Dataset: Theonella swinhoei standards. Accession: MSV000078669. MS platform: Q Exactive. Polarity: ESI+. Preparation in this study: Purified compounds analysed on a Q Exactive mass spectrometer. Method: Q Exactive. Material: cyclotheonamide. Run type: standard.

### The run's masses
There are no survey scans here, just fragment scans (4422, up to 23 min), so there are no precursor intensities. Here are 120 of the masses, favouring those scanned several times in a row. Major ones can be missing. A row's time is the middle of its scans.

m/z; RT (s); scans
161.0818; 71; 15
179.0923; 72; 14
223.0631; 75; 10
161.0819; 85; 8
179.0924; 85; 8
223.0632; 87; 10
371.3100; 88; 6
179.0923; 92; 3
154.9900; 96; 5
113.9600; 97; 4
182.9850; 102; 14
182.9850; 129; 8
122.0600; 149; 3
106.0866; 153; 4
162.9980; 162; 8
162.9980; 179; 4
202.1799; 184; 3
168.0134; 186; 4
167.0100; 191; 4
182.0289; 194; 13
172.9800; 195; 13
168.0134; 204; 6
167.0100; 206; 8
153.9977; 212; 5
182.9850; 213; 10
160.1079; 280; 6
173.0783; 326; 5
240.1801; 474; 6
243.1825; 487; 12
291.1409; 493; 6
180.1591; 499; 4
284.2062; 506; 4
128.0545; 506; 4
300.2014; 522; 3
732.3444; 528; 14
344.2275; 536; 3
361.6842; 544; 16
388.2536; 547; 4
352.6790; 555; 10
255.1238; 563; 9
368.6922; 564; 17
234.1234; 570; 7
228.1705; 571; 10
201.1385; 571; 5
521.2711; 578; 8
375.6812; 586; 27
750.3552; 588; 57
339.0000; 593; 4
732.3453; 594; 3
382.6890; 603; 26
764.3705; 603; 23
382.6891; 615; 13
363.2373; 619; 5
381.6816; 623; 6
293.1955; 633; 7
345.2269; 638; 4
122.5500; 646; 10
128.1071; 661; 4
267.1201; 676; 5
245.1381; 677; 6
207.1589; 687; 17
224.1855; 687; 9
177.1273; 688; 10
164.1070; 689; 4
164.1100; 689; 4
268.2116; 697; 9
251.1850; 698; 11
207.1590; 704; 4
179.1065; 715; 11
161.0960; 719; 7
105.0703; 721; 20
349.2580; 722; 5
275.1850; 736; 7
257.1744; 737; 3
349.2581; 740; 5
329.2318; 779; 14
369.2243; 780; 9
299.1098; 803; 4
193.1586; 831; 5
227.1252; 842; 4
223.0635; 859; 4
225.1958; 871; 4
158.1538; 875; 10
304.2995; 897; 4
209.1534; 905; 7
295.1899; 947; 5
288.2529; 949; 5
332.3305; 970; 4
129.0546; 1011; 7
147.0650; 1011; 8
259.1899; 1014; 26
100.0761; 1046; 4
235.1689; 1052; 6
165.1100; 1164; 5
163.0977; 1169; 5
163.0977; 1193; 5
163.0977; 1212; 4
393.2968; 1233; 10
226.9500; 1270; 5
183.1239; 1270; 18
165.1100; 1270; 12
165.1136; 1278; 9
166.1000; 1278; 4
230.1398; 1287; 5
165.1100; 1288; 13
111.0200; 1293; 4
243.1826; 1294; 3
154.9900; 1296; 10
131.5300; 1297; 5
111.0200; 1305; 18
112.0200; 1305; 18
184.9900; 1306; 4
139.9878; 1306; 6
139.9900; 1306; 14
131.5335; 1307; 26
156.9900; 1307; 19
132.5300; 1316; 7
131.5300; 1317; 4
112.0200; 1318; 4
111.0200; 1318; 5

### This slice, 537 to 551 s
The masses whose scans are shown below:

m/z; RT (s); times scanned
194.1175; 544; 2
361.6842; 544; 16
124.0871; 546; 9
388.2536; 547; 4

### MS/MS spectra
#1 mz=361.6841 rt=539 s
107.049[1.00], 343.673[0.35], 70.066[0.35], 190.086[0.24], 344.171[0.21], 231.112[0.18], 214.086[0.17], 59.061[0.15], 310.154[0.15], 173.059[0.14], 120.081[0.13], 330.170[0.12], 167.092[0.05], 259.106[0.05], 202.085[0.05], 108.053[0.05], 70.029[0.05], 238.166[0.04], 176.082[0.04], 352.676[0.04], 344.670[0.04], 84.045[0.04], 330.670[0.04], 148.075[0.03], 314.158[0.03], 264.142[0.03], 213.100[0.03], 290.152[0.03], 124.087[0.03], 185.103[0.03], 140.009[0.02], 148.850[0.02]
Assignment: Small ions: 120.081 C8H10N+, 107.049 C7H7O+, 70.066 C4H8N+, 59.061 C2H7N2+. Commonly read as 70.066 (proline immonium), though other structures fit.

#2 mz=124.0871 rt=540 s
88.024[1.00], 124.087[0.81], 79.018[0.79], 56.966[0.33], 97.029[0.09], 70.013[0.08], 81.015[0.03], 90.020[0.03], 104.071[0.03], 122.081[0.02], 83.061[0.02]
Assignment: Ion formula C6H10N3+; adduct and structure open. May be an in-source fragment. Much of the strong signal is not assigned to this ion.

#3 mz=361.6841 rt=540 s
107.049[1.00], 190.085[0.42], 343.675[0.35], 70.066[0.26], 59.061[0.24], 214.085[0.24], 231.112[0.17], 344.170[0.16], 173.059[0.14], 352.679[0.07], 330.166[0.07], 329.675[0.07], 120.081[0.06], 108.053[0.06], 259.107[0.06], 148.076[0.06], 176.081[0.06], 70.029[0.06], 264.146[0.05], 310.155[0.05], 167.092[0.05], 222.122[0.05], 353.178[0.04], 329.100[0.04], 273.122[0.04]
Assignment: Precursor loses H2O to 343.675. Small ions: 120.081 C8H10N+, 107.049 C7H7O+, 70.066 C4H8N+, 70.029 C3H4NO+, 59.061 C2H7N2+. Commonly read as 70.066 (proline immonium), though other structures fit.

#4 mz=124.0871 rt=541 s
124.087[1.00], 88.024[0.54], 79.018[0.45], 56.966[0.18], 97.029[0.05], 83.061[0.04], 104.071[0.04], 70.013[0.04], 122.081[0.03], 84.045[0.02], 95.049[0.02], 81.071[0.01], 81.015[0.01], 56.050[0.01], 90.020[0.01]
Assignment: Ion formula C6H10N3+; adduct and structure open. May be an in-source fragment. Much of the strong signal is not assigned to this ion.

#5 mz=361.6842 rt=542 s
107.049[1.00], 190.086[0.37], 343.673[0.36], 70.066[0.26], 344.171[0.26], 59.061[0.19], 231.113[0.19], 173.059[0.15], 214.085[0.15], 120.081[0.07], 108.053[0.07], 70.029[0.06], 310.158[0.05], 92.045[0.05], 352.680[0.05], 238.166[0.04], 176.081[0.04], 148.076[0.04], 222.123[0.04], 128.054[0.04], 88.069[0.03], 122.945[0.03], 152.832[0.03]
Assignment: Small ions: 120.081 C8H10N+, 107.049 C7H7O+, 70.066 C4H8N+, 70.029 C3H4NO+, 59.061 C2H7N2+. Commonly read as 70.066 (proline immonium), though other structures fit.

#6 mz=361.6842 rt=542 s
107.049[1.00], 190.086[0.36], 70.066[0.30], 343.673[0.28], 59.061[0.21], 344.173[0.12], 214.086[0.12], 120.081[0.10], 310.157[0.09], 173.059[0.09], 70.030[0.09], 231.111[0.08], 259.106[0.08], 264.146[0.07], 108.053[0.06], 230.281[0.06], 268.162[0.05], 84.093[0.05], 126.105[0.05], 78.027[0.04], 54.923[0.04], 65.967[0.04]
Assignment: Small ions: 120.081 C8H10N+, 107.049 C7H7O+, 70.066 C4H8N+, 70.030 C3H4NO+, 59.061 C2H7N2+. Commonly read as 70.066 (proline immonium), though other structures fit.

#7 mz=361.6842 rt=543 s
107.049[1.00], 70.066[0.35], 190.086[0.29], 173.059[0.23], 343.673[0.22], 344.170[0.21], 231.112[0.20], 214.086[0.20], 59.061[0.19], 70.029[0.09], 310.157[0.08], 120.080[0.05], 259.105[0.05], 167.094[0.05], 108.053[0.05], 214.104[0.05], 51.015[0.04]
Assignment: Small ions: 120.080 C8H10N+, 107.049 C7H7O+, 70.066 C4H8N+, 70.029 C3H4NO+, 59.061 C2H7N2+. Commonly read as 70.066 (proline immonium), though other structures fit.

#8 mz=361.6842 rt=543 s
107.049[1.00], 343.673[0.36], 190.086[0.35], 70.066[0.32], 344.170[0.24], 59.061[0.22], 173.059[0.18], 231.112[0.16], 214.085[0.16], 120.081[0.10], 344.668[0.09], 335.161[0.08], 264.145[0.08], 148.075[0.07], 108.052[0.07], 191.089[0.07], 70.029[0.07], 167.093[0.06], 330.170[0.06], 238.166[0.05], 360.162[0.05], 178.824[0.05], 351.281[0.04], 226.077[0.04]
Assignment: Small ions: 120.081 C8H10N+, 107.049 C7H7O+, 70.066 C4H8N+, 70.029 C3H4NO+, 59.061 C2H7N2+. Commonly read as 70.066 (proline immonium), though other structures fit.

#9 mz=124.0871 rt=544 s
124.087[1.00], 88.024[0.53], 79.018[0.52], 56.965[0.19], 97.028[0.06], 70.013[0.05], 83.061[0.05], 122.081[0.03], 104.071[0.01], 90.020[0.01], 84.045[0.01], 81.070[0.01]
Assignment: Ion formula C6H10N3+; adduct and structure open. May be an in-source fragment. Much of the strong signal is not assigned to this ion.

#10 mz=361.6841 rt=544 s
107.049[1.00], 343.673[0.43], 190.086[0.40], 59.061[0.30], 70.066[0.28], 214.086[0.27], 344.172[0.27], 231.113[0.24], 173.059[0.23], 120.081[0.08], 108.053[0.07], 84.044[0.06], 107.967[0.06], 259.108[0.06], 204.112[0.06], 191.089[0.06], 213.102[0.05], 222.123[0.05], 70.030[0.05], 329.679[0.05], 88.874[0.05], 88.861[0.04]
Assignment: Small ions: 120.081 C8H10N+, 107.049 C7H7O+, 84.044 C4H6NO+, 70.066 C4H8N+, 70.030 C3H4NO+, 59.061 C2H7N2+. Commonly read as 70.066 (proline immonium), though other structures fit.

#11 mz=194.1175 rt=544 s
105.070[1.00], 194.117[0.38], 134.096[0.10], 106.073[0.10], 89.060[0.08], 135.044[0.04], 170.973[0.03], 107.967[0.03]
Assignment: Ion C11H16NO2+, likely [M+H]+ of C11H15NO2; structure open. Confidence 0.95.
Structure candidates for C11H15NO2 [M+H]+, most likely first:
- 3-(2-phenylethylamino)propanoic acid, O=C(O)CCNCCc1ccccc1, p=34%
- not listed, p=66%
Peak assignments:
- 105.070: C8H9+ loss of C3H7NO2
- 134.096: C9H12N+ loss of C2H4O2
- 135.044: C8H7O2+ loss of C3H9N
- 194.117: precursor

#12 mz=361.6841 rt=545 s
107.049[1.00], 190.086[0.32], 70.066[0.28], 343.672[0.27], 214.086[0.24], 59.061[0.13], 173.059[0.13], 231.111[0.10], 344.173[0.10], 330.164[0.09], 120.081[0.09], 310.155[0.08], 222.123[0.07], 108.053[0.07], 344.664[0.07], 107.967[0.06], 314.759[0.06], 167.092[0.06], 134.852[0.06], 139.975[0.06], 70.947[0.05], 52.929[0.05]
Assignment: Small ions: 120.081 C8H10N+, 107.049 C7H7O+, 70.066 C4H8N+, 59.061 C2H7N2+. Commonly read as 70.066 (proline immonium), though other structures fit.

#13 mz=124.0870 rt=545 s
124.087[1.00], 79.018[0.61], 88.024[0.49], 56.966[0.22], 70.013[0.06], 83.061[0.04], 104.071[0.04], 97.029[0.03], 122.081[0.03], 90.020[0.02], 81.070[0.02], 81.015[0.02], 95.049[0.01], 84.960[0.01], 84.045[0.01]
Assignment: Ion formula C6H10N3+; adduct and structure open. May be an in-source fragment. Much of the strong signal is not assigned to this ion.

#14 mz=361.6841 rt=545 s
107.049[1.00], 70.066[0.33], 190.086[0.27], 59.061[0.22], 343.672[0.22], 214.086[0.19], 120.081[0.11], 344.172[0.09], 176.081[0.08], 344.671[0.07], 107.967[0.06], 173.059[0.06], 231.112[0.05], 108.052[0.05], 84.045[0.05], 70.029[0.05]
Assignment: Small ions: 120.081 C8H10N+, 107.049 C7H7O+, 84.045 C4H6NO+, 70.066 C4H8N+, 59.061 C2H7N2+. Commonly read as 70.066 (proline immonium), though other structures fit.

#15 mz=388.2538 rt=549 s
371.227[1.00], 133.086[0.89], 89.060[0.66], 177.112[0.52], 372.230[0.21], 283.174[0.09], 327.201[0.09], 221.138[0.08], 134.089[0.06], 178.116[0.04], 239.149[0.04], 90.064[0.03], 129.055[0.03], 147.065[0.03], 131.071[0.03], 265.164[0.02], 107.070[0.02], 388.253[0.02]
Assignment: C16H34O9, seen as [M+NH4]+; assigned to Octaethylene glycol, OCCOCCOCCOCCOCCOCCOCCOCCO. Confidence 0.90. Class: Organooxygen compounds.
Structure candidates for C16H34O9 [M+NH4]+, most likely first:
- Octaethylene glycol, OCCOCCOCCOCCOCCOCCOCCOCCO, p=90%
- not listed, p=10%
Peak assignments:
- 89.060: C4H9O2+ from *CCOCCO
- 133.086: C6H13O3+ from *CCOCCOCCO
- 177.112: C8H17O4+ from *CCOCCOCCOCCO
- 327.201: C14H31O8+ from *OCCOCCOCCOCCOCCOCCOCCO
- 371.227: C16H35O9+ loss of NH3
- 388.253: precursor

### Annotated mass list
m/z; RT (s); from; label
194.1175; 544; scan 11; probably C11H15NO2 [M+H]+
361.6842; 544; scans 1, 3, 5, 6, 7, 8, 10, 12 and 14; unknown
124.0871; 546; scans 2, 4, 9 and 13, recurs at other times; probably C6H10N3+ (the spectrum may be mixed) (perhaps background, or a peak's tail)
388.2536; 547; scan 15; Octaethylene glycol, C16H34O9 [M+NH4]+, usually a lab contaminant